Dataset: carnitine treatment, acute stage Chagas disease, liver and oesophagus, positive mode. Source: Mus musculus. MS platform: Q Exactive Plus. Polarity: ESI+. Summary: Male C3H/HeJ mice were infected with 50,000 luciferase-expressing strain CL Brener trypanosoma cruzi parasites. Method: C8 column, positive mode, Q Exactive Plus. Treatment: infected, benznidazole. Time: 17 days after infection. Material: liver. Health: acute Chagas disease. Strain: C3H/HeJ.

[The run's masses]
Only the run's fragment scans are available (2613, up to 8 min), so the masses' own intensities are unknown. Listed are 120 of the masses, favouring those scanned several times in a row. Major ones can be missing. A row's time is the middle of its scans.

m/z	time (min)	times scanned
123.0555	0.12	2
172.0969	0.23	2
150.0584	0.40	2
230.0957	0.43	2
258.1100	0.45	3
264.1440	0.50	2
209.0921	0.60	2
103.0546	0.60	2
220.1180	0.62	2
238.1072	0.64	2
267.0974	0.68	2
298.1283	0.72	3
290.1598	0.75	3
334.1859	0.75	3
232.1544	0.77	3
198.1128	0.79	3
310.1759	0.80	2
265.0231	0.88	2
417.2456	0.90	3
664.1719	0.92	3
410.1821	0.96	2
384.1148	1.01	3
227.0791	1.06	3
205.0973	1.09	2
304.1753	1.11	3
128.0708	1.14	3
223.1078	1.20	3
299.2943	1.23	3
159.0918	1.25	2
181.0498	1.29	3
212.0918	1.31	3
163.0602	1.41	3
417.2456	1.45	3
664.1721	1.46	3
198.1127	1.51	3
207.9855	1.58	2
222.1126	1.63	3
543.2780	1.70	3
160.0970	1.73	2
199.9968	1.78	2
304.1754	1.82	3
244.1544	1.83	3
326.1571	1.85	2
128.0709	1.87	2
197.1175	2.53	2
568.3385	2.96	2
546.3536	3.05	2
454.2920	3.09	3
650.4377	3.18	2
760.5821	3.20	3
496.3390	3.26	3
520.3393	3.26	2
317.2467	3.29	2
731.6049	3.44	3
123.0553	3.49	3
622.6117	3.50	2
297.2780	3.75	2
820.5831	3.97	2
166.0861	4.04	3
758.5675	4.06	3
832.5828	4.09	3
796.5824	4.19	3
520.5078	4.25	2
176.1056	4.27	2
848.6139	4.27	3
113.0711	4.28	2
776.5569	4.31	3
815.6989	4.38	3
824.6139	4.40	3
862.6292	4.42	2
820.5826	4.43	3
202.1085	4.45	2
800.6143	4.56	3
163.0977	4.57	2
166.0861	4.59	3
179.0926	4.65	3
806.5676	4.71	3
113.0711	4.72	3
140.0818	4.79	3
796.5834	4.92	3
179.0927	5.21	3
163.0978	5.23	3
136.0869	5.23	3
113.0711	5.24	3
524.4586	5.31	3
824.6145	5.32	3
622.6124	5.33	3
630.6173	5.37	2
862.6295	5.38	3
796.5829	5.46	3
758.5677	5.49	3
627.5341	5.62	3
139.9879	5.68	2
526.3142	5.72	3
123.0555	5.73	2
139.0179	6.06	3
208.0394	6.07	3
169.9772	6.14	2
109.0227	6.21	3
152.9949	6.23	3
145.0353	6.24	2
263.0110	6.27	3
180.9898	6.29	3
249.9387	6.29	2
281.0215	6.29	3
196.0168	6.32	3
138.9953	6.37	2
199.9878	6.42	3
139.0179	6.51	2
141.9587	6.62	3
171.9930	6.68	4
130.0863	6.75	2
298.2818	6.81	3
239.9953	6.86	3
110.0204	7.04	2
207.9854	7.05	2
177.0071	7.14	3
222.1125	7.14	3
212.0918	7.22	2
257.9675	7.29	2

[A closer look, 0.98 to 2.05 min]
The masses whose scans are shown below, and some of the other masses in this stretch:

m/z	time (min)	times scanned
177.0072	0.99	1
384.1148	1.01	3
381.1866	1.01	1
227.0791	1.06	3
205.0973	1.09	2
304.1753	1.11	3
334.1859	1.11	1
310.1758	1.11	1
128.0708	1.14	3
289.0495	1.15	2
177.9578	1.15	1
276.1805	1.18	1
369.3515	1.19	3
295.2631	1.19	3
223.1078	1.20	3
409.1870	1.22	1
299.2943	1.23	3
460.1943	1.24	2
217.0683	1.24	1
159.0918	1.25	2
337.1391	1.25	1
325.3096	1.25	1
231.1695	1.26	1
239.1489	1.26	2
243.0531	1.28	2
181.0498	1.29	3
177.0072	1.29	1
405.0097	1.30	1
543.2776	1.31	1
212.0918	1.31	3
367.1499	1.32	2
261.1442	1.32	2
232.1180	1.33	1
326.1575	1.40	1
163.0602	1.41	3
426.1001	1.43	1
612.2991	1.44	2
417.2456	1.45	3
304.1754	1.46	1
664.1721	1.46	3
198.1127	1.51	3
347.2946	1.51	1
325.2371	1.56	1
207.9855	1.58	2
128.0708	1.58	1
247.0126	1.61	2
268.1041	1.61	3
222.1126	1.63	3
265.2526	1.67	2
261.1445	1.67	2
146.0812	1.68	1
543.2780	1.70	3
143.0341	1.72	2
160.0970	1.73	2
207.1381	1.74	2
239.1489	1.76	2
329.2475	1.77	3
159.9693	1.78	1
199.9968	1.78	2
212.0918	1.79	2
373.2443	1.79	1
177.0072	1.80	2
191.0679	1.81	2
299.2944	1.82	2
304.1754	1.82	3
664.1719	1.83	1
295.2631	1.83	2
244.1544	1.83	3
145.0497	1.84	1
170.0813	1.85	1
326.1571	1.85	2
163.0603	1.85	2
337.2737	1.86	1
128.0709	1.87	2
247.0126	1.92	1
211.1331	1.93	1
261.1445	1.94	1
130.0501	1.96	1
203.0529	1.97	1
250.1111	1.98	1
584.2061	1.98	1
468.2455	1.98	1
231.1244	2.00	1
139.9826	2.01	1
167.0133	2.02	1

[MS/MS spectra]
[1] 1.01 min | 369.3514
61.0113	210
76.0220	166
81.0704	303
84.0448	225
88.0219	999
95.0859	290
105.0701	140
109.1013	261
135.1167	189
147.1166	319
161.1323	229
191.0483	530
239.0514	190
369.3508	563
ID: The ion is C27H45+. Confidence 0.99.
Ranked candidates: Cholestan-3-One, CC(C)CCCC(C)C1CCC2C3CCC4CC(=O)CCC4(C)C3CCC12C as [M+H-H2O]+, p=10%; 5-beta-cholestan-3-beta,6-beta-diol, CC(C)CCCC(C)C1CCC2C3CC(O)C4CC(O)CCC4(C)C3CCC12C as [M+H-2H2O]+, p=10%; 5alpha-Hydroxycholesterol, CC(C)CCCC(C)C1CCC2C3CCC4(O)CC(O)CCC4(C)C3CCC12C as [M+H-2H2O]+, p=5%; CC(C)CCCC(C)C1CCC2C3CCC4CC(O)CC(O)C4(C)C3CCC12C as [M+H-2H2O]+, p=5%; 5alpha-cholestane-5,6beta-diol, CC(C)CCCC(C)C1CCC2C3CC(O)C4(O)CCCCC4(C)C3CCC12C as [M+H-2H2O]+, p=4%; something else, p=66%
Fragment ions: 369.3508 = C27H45+ precursor; 161.1323 = C12H17+; 147.1166 = C11H15+; 135.1167 = C10H15+; 109.1013 = C8H13+; 105.0701 = C8H9+; 95.0859 = C7H11+; 81.0704 = C6H9+

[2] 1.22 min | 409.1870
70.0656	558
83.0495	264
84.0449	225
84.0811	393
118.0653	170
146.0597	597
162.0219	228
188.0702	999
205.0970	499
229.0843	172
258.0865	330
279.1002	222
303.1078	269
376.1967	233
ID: Best ion formula, uncertain: C22H25N4O4+. Confidence 0.63.
Ranked candidates for C22H24N4O4 [M+H]+: NC(Cc1ccccc1)C(=O)NCC(=O)NC(Cc1c[nH]c2ccccc12)C(=O)O, p=13%; NC(CCC(=O)Nc1ccccc1)C(=O)NC(Cc1c[nH]c2ccccc12)C(=O)O (in silico), p=3%; something else, p=84%
Fragment ions: 303.1078 = C14H15N4O4+ loss of C8H10; 279.1002 = C16H13N3O2+•; 258.0865 = C13H12N3O3+ loss of C9H13NO; 229.0843 = C12H11N3O2+•; 205.0970 = C11H13N2O2+; 188.0702 = C11H10NO2+; 146.0597 = C9H8NO+; 118.0653 = C8H8N+; 84.0811 = C5H10N+; 84.0449 = C4H6NO+; 83.0495 = C5H7O+; 70.0656 = C4H8N+

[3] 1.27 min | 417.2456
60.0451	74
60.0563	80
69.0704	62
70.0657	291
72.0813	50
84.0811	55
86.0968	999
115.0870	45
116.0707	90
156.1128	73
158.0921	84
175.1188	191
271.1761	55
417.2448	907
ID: Ion C17H33N6O6+, likely [M+H]+ of C17H32N6O6; structure open. Confidence 1.00.
Fragment ions: 417.2448 = C17H33N6O6+ precursor; 271.1761 = C12H23N4O3+ loss of C5H10N2O3; 175.1188 = C6H15N4O2+; 158.0921 = C6H12N3O2+; 156.1128 = C7H14N3O+; 116.0707 = C5H10NO2+; 115.0870 = C5H11N2O+; 86.0968 = C5H12N+; 84.0811 = C5H10N+; 72.0813 = C4H10N+; 70.0657 = C4H8N+; 69.0704 = C5H9+; 60.0451 = C2H6NO+

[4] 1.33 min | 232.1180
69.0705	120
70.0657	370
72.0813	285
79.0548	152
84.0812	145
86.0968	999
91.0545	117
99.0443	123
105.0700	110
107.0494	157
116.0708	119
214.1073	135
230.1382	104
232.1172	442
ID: Best ion formula, uncertain: C10H18NO5+. Another ion of the same compound would help confirm this. Confidence 0.85.
Fragment ions: 232.1172 = C10H18NO5+ precursor; 214.1073 = C10H16NO4+ loss of H2O; 116.0708 = C5H10NO2+ loss of C5H8O3; 107.0494 = C7H7O+; 105.0700 = C8H9+; 99.0443 = C5H7O2+ loss of C5H11NO3; 91.0545 = C7H7+; 86.0968 = C5H12N+ loss of C5H6O5; 84.0812 = C5H10N+ loss of C5H8O5; 79.0548 = C6H7+ loss of C4H11NO5; 72.0813 = C4H10N+ loss of C6H8O5; 70.0657 = C4H8N+ loss of C6H10O5; 69.0705 = C5H9+ loss of C5H9NO5

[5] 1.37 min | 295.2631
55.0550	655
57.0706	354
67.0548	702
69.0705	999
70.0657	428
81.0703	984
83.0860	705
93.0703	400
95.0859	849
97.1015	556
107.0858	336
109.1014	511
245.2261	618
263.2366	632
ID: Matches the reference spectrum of FA 18:1;O methyl ester: C19H36O3, ion [M+H-H2O]+. The places of the oxygens and of any double bond are not determined.
Fragment ions: 263.2366 = C18H31O+ loss of CH4O; 245.2261 = C18H29+; 109.1014 = C8H13+ loss of C11H22O2; 107.0858 = C8H11+ loss of C11H24O2; 97.1015 = C7H13+ loss of C12H22O2; 95.0859 = C7H11+; 93.0703 = C7H9+; 83.0860 = C6H11+; 81.0703 = C6H9+; 69.0705 = C5H9+; 67.0548 = C5H7+; 57.0706 = C4H9+; 55.0550 = C4H7+

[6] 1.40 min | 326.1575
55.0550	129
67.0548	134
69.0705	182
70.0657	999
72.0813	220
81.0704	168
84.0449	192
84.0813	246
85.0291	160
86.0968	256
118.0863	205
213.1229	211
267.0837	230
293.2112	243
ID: Neutral losses: C3H9N to 267.0837. Small ions: 118.0863 C5H12NO2+, 86.0968 C5H12N+, 85.0291 C4H5O2+, 84.0813 C5H10N+, 84.0449 C4H6NO+, 81.0704 C6H9+, 72.0813 C4H10N+, 70.0657 C4H8N+, 69.0705 C5H9+, 67.0548 C5H7+, 55.0550 C4H7+. No formula scored well. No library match.

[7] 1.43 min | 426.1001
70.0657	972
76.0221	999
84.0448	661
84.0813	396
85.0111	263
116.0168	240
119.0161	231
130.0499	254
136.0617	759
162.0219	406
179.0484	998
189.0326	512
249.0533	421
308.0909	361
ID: Ion C14H24N3O8S2+, likely [M+H]+ of C14H23N3O8S2; structure open. Confidence 0.91.
Ranked candidates for C14H23N3O8S2 [M+H]+: CSC(CC(=O)O)SCC(NC(=O)CCC(N)C(=O)O)C(=O)NCC(=O)O (in silico), p=22%; something else, p=78%
Fragment ions: 308.0909 = C10H18N3O6S+ loss of C4H6O2S; 162.0219 = C5H8NO3S+; 130.0499 = C5H8NO3+; 119.0161 = C4H7O2S+; 116.0168 = C4H6NOS+; 85.0111 = C4H5S+; 84.0813 = C5H10N+; 84.0448 = C4H6NO+; 76.0221 = C2H6NS+; 70.0657 = C4H8N+

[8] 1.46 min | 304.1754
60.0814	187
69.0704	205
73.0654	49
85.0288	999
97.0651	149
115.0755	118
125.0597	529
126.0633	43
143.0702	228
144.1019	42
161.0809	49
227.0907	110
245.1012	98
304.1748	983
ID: CAR 7:1;O2, C14H25NO6, [M+H]+; acylcarnitine by its class-specific fragments.
Fragment ions: 304.1748 = C14H26NO6+ precursor; 245.1012 = C11H17O6+ loss of C3H9N; 227.0907 = C11H15O5+; 161.0809 = C7H13O4+ loss of C7H13NO2; 144.1019 = C7H14NO2+ loss of C7H12O4; 143.0702 = C7H11O3+ loss of C7H15NO3; 125.0597 = C7H9O2+ loss of C7H17NO4; 115.0755 = C6H11O2+ loss of C8H15NO4; 97.0651 = C6H9O+; 85.0288 = C4H5O2+; 73.0654 = C4H9O+; 69.0704 = C5H9+; 60.0814 = C3H10N+

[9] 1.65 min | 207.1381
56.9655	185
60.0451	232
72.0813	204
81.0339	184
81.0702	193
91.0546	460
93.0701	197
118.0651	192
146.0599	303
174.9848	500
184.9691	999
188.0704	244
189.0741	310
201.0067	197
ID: Small ions: 93.0701 C7H9+, 91.0546 C7H7+, 81.0702 C6H9+, 81.0339 C5H5O+, 72.0813 C4H10N+. No formula scored well. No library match.

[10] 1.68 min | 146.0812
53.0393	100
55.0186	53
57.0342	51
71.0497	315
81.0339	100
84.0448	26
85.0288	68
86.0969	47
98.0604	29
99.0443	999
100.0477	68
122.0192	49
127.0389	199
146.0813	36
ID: Best ion formula, uncertain: C6H12NO3+. Confidence 0.76.
Fragment ions: 146.0813 = C6H12NO3+ precursor; 99.0443 = C5H7O2+ loss of CH5NO; 85.0288 = C4H5O2+ loss of C2H7NO; 81.0339 = C5H5O+; 71.0497 = C4H7O+ loss of C2H5NO2; 57.0342 = C3H5O+ loss of C3H7NO2; 55.0186 = C3H3O+ loss of C3H9NO2; 53.0393 = C4H5+ loss of C2H7NO3

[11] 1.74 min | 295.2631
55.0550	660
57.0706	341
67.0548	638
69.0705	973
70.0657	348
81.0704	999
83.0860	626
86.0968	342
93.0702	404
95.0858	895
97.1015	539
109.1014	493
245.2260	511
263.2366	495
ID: FA 18:1;O methyl ester, C19H36O3, [M+H-H2O]+ (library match).
Fragment ions: 263.2366 = C18H31O+ loss of CH4O; 245.2260 = C18H29+; 109.1014 = C8H13+ loss of C11H22O2; 97.1015 = C7H13+ loss of C12H22O2; 95.0858 = C7H11+; 93.0702 = C7H9+; 83.0860 = C6H11+; 81.0704 = C6H9+; 69.0705 = C5H9+; 67.0548 = C5H7+; 57.0706 = C4H9+; 55.0550 = C4H7+

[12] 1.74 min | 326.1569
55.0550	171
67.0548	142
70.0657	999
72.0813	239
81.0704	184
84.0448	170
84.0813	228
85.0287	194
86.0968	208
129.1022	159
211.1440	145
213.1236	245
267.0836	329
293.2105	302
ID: The ion is C14H25NNaO6+. Another ion of the same compound would help confirm this. Confidence 0.96.
Fragment ions: 267.0836 = C11H16NaO6+ loss of C3H9N; 86.0968 = C5H12N+; 85.0287 = C4H5O2+; 84.0813 = C5H10N+; 84.0448 = C4H6NO+; 81.0704 = C6H9+; 72.0813 = C4H10N+; 70.0657 = C4H8N+; 67.0548 = C5H7+; 55.0550 = C4H7+

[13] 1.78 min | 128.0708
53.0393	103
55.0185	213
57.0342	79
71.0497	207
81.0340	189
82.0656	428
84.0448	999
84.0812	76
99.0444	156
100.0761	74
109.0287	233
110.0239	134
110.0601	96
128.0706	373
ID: The ion is C6H10NO2+. Confidence 1.00.
Fragment ions: 128.0706 = C6H10NO2+ precursor; 110.0601 = C6H8NO+ loss of H2O; 100.0761 = C5H10NO+ loss of CO; 99.0444 = C5H7O2+ loss of CH3N; 84.0812 = C5H10N+ loss of CO2; 84.0448 = C4H6NO+ loss of C2H4O; 82.0656 = C5H8N+ loss of CH2O2; 81.0340 = C5H5O+ loss of CH5NO; 71.0497 = C4H7O+ loss of C2H3NO; 57.0342 = C3H5O+ loss of C3H5NO; 55.0185 = C3H3O+ loss of C3H7NO; 53.0393 = C4H5+ loss of C2H5NO2

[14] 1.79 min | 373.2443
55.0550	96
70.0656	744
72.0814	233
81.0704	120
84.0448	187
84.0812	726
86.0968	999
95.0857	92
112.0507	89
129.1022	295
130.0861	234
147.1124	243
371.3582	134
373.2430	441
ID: Ion C17H33N4O5+, likely [M+H]+ of C17H32N4O5; structure open. Confidence 0.91. Class: Polypeptides.
Fragment ions: 373.2430 = C17H33N4O5+ precursor; 147.1124 = C6H15N2O2+; 130.0861 = C6H12NO2+; 129.1022 = C6H13N2O+; 112.0507 = C4H6N3O+; 95.0857 = C7H11+; 86.0968 = C5H12N+; 84.0812 = C5H10N+; 84.0448 = C4H6NO+; 81.0704 = C6H9+; 72.0814 = C4H10N+; 70.0656 = C4H8N+; 55.0550 = C4H7+

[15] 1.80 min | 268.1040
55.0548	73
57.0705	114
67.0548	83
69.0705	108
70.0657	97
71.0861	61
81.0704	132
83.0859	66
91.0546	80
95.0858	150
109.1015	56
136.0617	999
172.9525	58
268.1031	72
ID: Ion C10H14N5O4+, likely [M+H]+ of C10H13N5O4; structure open. Confidence 0.84. Class: Purine nucleosides.
Ranked candidates for C10H13N5O4 [M+H]+: Adenosine, Nc1ncnc2c1ncn2C1OC(CO)C(O)C1O, p=7%; 2-(hydroxymethyl)-5-(2-imino-1H-purin-9-yl)oxolane-3,4-diol, N=c1nc2c(c[nH]1)ncn2C1OC(CO)C(O)C1O, p=3%; something else, p=90%
Fragment ions: 268.1031 = C10H14N5O4+ precursor; 136.0617 = C5H6N5+ loss of C5H8O4; 95.0858 = C7H11+ loss of C3H3N5O4; 91.0546 = C7H7+ loss of C3H7N5O4; 83.0859 = C6H11+ loss of C4H3N5O4; 81.0704 = C6H9+ loss of C4H5N5O4; 71.0861 = C5H11+ loss of C5H3N5O4; 70.0657 = C4H8N+ loss of C6H6N4O4; 69.0705 = C5H9+ loss of C5H5N5O4; 67.0548 = C5H7+; 57.0705 = C4H9+; 55.0548 = C4H7+

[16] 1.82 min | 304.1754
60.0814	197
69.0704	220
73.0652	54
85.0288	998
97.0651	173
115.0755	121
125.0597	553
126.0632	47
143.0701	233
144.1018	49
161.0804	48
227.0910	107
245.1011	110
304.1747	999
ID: Level 3: CAR 7:1;O2 | C14H25NO6 | [M+H]+. Only the carbons, unsaturation and extra oxygens of the chain are known.
Fragment ions: 304.1747 = C14H26NO6+ precursor; 245.1011 = C11H17O6+ loss of C3H9N; 227.0910 = C11H15O5+; 161.0804 = C7H13O4+ loss of C7H13NO2; 144.1018 = C7H14NO2+ loss of C7H12O4; 143.0701 = C7H11O3+ loss of C7H15NO3; 125.0597 = C7H9O2+ loss of C7H17NO4; 115.0755 = C6H11O2+ loss of C8H15NO4; 97.0651 = C6H9O+; 85.0288 = C4H5O2+; 73.0652 = C4H9O+; 69.0704 = C5H9+; 60.0814 = C3H10N+

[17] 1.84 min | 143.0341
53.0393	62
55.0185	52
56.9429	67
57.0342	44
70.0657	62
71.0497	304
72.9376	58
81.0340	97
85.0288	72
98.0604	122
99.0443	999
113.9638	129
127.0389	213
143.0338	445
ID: The ion is C6H7O4+. Confidence 0.98.
Fragment ions: 143.0338 = C6H7O4+ precursor; 99.0443 = C5H7O2+ loss of CO2; 85.0288 = C4H5O2+ loss of C2H2O2; 81.0340 = C5H5O+ loss of CH2O3; 71.0497 = C4H7O+ loss of C2O3; 57.0342 = C3H5O+ loss of C3H2O3; 55.0185 = C3H3O+ loss of C3H4O3; 53.0393 = C4H5+ loss of C2H2O4

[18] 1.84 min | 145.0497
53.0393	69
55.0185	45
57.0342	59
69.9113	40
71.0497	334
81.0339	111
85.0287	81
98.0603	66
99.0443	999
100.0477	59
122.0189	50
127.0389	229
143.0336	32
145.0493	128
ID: The ion is C6H9O4+. Confidence 1.00.
Fragment ions: 145.0493 = C6H9O4+ precursor; 127.0389 = C6H7O3+ loss of H2O; 99.0443 = C5H7O2+ loss of CH2O2; 85.0287 = C4H5O2+ loss of C2H4O2; 81.0339 = C5H5O+ loss of CH2O2 + H2O; 71.0497 = C4H7O+ loss of C2H2O3; 57.0342 = C3H5O+ loss of C3H4O3; 55.0185 = C3H3O+ loss of C3H6O3; 53.0393 = C4H5+ loss of C2H4O4

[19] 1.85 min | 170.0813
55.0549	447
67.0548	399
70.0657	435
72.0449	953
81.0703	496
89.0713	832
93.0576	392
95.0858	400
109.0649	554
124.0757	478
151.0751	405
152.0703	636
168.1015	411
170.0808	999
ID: The ion is C8H12NO3+. Confidence 0.95.
Fragment ions: 170.0808 = C8H12NO3+ precursor; 152.0703 = C8H10NO2+ loss of H2O; 124.0757 = C7H10NO+ loss of CH2O2; 109.0649 = C7H9O+ loss of CH3NO2; 95.0858 = C7H11+ loss of CHNO3; 93.0576 = C6H7N+•; 81.0703 = C6H9+ loss of C2H3NO3; 72.0449 = C3H6NO+ loss of C5H6O2; 70.0657 = C4H8N+ loss of C4H4O3; 67.0548 = C5H7+ loss of C3H5NO3; 55.0549 = C4H7+ loss of C4H5NO3

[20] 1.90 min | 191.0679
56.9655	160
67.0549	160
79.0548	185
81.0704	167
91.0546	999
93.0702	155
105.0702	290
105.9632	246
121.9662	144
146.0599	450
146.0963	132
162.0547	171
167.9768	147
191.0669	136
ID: The ion is C9H12NaO3+. Another ion of the same compound would help confirm this. Confidence 0.91.
Fragment ions: 191.0669 = C9H12NaO3+ precursor; 105.0702 = C8H9+ loss of CH3NaO3; 93.0702 = C7H9+ loss of C2H3NaO3; 91.0546 = C7H7+ loss of C2H5NaO3; 81.0704 = C6H9+ loss of C3H3NaO3; 79.0548 = C6H7+ loss of C3H5NaO3; 67.0549 = C5H7+ loss of C4H5NaO3

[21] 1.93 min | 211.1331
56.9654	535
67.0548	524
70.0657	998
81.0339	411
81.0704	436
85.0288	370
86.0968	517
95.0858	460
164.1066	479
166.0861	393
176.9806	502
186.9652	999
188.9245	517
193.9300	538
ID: Small ions: 95.0858 C7H11+, 86.0968 C5H12N+, 85.0288 C4H5O2+, 81.0704 C6H9+, 81.0339 C5H5O+, 67.0548 C5H7+. No formula scored well. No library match.

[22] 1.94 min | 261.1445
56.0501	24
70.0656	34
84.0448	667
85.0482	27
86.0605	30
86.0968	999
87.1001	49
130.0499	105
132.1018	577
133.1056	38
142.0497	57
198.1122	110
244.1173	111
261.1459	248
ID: C11H20N2O5, seen as [M+H]+. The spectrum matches gamma-Glutamylleucine, O=C(O)C(CC(C)C)NC(=O)CCC(N)C(=O)O (MSI level 2). A positional isomer or stereoisomer could give the same spectrum.
Fragment ions: 261.1459 = C11H21N2O5+ precursor; 244.1173 = C11H18NO5+ loss of NH3; 198.1122 = C10H16NO3+ loss of CH5NO2; 142.0497 = C6H8NO3+ loss of C5H13NO2; 132.1018 = C6H14NO2+ loss of C5H7NO3; 130.0499 = C5H8NO3+ loss of C6H13NO2; 86.0968 = C5H12N+ loss of C6H9NO5; 86.0605 = C4H8NO+ loss of C7H13NO4; 84.0448 = C4H6NO+ loss of C7H15NO4; 56.0501 = C3H6N+

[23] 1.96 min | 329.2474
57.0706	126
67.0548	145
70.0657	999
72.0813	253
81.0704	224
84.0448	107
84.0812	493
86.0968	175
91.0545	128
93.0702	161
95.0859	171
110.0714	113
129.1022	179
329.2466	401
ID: Small ions: 95.0859 C7H11+, 93.0702 C7H9+, 91.0545 C7H7+, 86.0968 C5H12N+, 84.0812 C5H10N+, 84.0448 C4H6NO+, 81.0704 C6H9+, 72.0813 C4H10N+, 70.0657 C4H8N+, 67.0548 C5H7+, 57.0706 C4H9+. No formula scored well. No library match.

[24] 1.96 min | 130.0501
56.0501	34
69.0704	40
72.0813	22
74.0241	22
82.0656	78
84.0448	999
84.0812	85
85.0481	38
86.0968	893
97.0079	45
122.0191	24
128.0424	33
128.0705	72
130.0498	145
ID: Likely Pyroglutamic acid, O=C1CCC(C(=O)O)N1 or a close isomer (C5H7NO3, [M+H]+). Confidence 0.77.
Ranked candidates for C5H7NO3 [M+H]+: Pyroglutamic acid, O=C1CCC(C(=O)O)N1, p=38%; 4-hydroxy-2,3-dihydro-1H-pyrrole-2-carboxylic acid, O=C(O)C1CC(O)=CN1, p=3%; something else, p=59%
Fragment ions: 130.0498 = C5H8NO3+ precursor; 84.0448 = C4H6NO+ loss of CH2O2

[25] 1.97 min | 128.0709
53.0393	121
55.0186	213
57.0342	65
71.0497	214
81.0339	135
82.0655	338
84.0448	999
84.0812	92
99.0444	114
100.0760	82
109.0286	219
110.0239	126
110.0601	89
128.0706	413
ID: The ion is C6H10NO2+. Confidence 1.00.
Fragment ions: 128.0706 = C6H10NO2+ precursor; 110.0601 = C6H8NO+ loss of H2O; 100.0760 = C5H10NO+ loss of CO; 99.0444 = C5H7O2+ loss of CH3N; 84.0812 = C5H10N+ loss of CO2; 84.0448 = C4H6NO+ loss of C2H4O; 82.0655 = C5H8N+ loss of CH2O2; 81.0339 = C5H5O+ loss of CH5NO; 71.0497 = C4H7O+ loss of C2H3NO; 57.0342 = C3H5O+ loss of C3H5NO; 55.0186 = C3H3O+ loss of C3H7NO; 53.0393 = C4H5+ loss of C2H5NO2

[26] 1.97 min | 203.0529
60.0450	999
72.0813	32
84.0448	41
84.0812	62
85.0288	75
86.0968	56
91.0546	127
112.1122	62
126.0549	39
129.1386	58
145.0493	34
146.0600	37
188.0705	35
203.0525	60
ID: Best ion formula, uncertain: C6H12NaO6+. This spectrum alone may not be enough to confirm it. Some main peaks are unassigned, so the spectrum may be mixed.

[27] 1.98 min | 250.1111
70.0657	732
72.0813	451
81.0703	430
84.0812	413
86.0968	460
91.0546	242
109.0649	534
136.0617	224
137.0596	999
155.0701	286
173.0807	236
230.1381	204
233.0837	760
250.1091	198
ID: Best ion formula, uncertain: C11H16N5S+. This spectrum alone may not be enough to confirm it. Confidence 0.67.
Ranked candidates for C11H15N5S [M+H]+: N-(3-methylbut-2-enyl)-2-methylsulfanyl-7H-purin-6-amine, CSc1nc(NCC=C(C)C)c2[nH]cnc2n1, p=21%; something else, p=79%
Fragment ions: 136.0617 = C5H6N5+ loss of C6H10S; 91.0546 = C7H7+ loss of C4H9N5S; 86.0968 = C5H12N+ loss of C6H4N4S; 84.0812 = C5H10N+ loss of C6H6N4S; 81.0703 = C6H9+ loss of C5H7N5S; 72.0813 = C4H10N+ loss of C7H6N4S; 70.0657 = C4H8N+ loss of C7H8N4S

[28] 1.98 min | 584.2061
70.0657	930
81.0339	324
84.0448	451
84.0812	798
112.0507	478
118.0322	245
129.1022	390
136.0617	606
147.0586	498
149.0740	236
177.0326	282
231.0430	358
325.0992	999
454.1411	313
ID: Best ion formula, uncertain: C21H38N5O10S2+. Confidence 0.59.
Ranked candidates for C21H37N5O10S2 [M+H]+: CC(C)(CO)C(O)C(=O)NCCC(=O)NCCSSCC(NC(=O)CCC(N)C(=O)O)C(=O)NCC(=O)O (in silico), p=16%; something else, p=84%
Fragment ions: 177.0326 = C5H9N2O3S+; 149.0740 = C5H13N2OS+; 147.0586 = C5H11N2OS+; 136.0617 = C5H6N5+; 129.1022 = C6H13N2O+; 118.0322 = C4H8NOS+; 112.0507 = C4H6N3O+; 84.0812 = C5H10N+; 84.0448 = C4H6NO+; 81.0339 = C5H5O+; 70.0657 = C4H8N+

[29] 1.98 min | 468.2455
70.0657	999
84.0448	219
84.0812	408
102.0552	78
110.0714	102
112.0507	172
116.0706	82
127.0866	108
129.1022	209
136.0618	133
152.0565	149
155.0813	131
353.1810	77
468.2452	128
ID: Ion C21H34N5O7+, likely [M+H]+ of C21H33N5O7; structure open. Confidence 0.90.
Ranked candidates for C21H33N5O7 [M+H]+: CC(O)C(NC(=O)C1CCCN1C(=O)CNC(=O)C1CCCN1)C(=O)N1CCCC1C(=O)O (in silico), p=19%; something else, p=81%
Fragment ions: 468.2452 = C21H34N5O7+ precursor; 353.1810 = C16H25N4O5+ loss of C5H9NO2; 155.0813 = C7H11N2O2+; 136.0618 = C5H6N5+; 129.1022 = C6H13N2O+; 127.0866 = C6H11N2O+; 116.0706 = C5H10NO2+; 112.0507 = C4H6N3O+; 110.0714 = C5H8N3+; 102.0552 = C4H8NO2+; 84.0812 = C5H10N+; 84.0448 = C4H6NO+; 70.0657 = C4H8N+

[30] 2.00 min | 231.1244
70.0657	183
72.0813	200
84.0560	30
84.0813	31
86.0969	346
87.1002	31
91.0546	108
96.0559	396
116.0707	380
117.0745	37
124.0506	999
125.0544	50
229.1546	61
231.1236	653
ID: Small ions: 124.0506 C5H6N3O+, 86.0969 C5H12N+, 72.0813 C4H10N+, 70.0657 C4H8N+. No formula scored well. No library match.

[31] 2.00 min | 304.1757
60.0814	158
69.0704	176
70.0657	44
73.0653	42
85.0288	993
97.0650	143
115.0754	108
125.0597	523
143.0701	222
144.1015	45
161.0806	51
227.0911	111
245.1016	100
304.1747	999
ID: Level 3: CAR 7:1;O2 | C14H25NO6 | [M+H]+.
Fragment ions: 304.1747 = C14H26NO6+ precursor; 245.1016 = C11H17O6+ loss of C3H9N; 227.0911 = C11H15O5+; 161.0806 = C7H13O4+ loss of C7H13NO2; 144.1015 = C7H14NO2+ loss of C7H12O4; 143.0701 = C7H11O3+ loss of C7H15NO3; 125.0597 = C7H9O2+ loss of C7H17NO4; 115.0754 = C6H11O2+ loss of C8H15NO4; 97.0650 = C6H9O+; 85.0288 = C4H5O2+; 73.0653 = C4H9O+; 70.0657 = C4H8N+; 69.0704 = C5H9+; 60.0814 = C3H10N+

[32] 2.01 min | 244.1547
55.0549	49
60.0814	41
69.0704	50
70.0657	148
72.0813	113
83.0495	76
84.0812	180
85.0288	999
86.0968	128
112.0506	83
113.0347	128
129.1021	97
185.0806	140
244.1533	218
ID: Fragments are those of a acylcarnitine. Mass fits CAR 5:1, C12H21NO4, as [M+H]+. The chain is known only by its carbons and double bonds.
Fragment ions: 244.1533 = C12H22NO4+ precursor; 185.0806 = C9H13O4+ loss of C3H9N; 86.0968 = C5H12N+ loss of C7H10O4; 85.0288 = C4H5O2+ loss of C8H17NO2; 84.0812 = C5H10N+ loss of C7H12O4; 83.0495 = C5H7O+ loss of C7H15NO3; 72.0813 = C4H10N+ loss of C8H12O4; 70.0657 = C4H8N+ loss of C8H14O4; 69.0704 = C5H9+ loss of C7H13NO4; 60.0814 = C3H10N+ loss of C9H12O4; 55.0549 = C4H7+ loss of C8H15NO4

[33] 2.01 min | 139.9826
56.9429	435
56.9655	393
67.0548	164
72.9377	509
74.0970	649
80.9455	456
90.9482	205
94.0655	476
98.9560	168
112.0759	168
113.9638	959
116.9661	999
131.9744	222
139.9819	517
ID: Reads as inorganic or metal-containing ion. Confidence 0.80.

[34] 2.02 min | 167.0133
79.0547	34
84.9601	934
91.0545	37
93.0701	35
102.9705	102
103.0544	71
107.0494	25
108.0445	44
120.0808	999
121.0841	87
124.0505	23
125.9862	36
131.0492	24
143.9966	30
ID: Reads as calcium adduct ion (CaC5H7N2O2+). A better scan would help confirm this. Confidence 0.83.

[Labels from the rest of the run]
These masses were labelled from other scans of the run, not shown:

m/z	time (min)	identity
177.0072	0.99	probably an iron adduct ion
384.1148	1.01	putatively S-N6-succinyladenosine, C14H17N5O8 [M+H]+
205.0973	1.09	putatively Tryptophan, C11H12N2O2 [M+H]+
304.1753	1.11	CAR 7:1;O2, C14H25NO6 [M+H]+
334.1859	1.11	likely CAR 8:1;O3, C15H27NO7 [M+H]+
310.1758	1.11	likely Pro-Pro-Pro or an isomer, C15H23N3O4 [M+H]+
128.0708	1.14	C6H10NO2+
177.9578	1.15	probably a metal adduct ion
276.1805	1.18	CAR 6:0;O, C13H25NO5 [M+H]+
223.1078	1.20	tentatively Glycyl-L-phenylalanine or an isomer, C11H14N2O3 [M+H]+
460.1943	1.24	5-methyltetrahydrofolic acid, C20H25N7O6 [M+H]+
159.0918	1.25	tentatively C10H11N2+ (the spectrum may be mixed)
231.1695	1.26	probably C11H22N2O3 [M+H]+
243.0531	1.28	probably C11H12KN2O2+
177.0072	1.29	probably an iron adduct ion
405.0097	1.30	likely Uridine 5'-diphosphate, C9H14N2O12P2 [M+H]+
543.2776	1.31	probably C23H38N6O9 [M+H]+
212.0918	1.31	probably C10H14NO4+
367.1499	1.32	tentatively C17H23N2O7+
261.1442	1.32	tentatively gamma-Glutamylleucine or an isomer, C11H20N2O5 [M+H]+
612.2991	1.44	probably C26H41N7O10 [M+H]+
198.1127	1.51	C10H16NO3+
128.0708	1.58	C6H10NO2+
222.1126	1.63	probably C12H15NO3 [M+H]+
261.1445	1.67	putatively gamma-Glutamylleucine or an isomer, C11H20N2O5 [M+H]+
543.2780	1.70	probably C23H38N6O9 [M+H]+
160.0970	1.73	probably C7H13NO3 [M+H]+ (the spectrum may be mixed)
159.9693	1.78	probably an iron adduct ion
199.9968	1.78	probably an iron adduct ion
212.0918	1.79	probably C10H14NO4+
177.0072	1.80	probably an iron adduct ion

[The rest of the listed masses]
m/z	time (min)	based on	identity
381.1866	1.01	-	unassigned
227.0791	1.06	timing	probably [M+Na]+ of the molecule that gives 205.0973 (putatively Tryptophan)
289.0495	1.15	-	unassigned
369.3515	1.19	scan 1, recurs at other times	C27H45+ (perhaps background, or a peak's tail)
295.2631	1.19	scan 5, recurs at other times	putatively FA 18:1;O methyl ester, C19H36O3 [M+H-H2O]+ (perhaps background, or a peak's tail)
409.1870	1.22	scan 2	tentatively C22H25N4O4+
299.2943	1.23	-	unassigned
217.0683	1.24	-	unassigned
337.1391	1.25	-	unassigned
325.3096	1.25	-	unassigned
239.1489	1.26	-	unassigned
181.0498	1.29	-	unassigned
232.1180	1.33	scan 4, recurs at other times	tentatively C10H18NO5+ (perhaps background, or a peak's tail)
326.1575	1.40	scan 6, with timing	probably [M+Na]+ of the molecule that gives 304.1754 (CAR 7:1;O2)
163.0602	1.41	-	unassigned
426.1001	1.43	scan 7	probably C14H23N3O8S2 [M+H]+
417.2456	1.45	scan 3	probably C17H32N6O6 [M+H]+
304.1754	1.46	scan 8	CAR 7:1;O2, C14H25NO6 [M+H]+
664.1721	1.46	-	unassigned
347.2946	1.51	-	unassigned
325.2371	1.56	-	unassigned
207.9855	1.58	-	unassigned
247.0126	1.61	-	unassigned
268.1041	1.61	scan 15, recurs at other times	probably C10H13N5O4 [M+H]+ (perhaps background, or a peak's tail)
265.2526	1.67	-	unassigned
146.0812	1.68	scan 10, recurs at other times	tentatively C6H12NO3+ (perhaps background, or a peak's tail)
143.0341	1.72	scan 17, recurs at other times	C6H7O4+ (perhaps background, or a peak's tail)
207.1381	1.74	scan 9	unassigned
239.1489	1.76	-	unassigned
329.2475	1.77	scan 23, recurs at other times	unassigned (perhaps background, or a peak's tail)
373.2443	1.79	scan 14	probably C17H32N4O5 [M+H]+
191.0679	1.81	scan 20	probably C9H12NaO3+
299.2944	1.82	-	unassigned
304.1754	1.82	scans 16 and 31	CAR 7:1;O2, C14H25NO6 [M+H]+
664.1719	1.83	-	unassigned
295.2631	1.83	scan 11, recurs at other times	putatively FA 18:1;O methyl ester, C19H36O3 [M+H-H2O]+ (perhaps background, or a peak's tail)
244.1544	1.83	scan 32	CAR 5:1, C12H21NO4 [M+H]+
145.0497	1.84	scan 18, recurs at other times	C6H9O4+ (perhaps background, or a peak's tail)
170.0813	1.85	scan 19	C8H12NO3+
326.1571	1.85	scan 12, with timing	probably [M+Na]+ of the molecule that gives 304.1754 (CAR 7:1;O2)
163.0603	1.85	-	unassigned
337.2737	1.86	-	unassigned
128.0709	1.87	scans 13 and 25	C6H10NO2+
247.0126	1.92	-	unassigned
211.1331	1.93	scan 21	unassigned
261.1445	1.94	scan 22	putatively gamma-Glutamylleucine or an isomer, C11H20N2O5 [M+H]+
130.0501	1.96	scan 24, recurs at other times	likely Pyroglutamic acid or an isomer, C5H7NO3 [M+H]+ (perhaps background, or a peak's tail)
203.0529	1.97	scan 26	tentatively C6H12NaO6+ (the spectrum may be mixed)
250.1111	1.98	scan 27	tentatively C11H16N5S+
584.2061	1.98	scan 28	tentatively C21H38N5O10S2+
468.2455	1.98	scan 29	probably C21H33N5O7 [M+H]+
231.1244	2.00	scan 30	unassigned
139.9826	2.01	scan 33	probably an inorganic or metal-containing ion
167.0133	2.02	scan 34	probably a calcium adduct ion

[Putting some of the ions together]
- At 1.09 min, 2 masses probably come from one molecule, putatively Tryptophan (C11H12N2O2): 205.0973 [M+H]+ and 227.0791 [M+Na]+.
- At 1.46 min, 2 masses probably come from one molecule, CAR 7:1;O2 (C14H25NO6): 304.1754 [M+H]+ and 326.1575 [M+Na]+.
- At 1.82 min, 2 masses probably come from one molecule, CAR 7:1;O2 (C14H25NO6): 304.1754 [M+H]+ and 326.1571 [M+Na]+.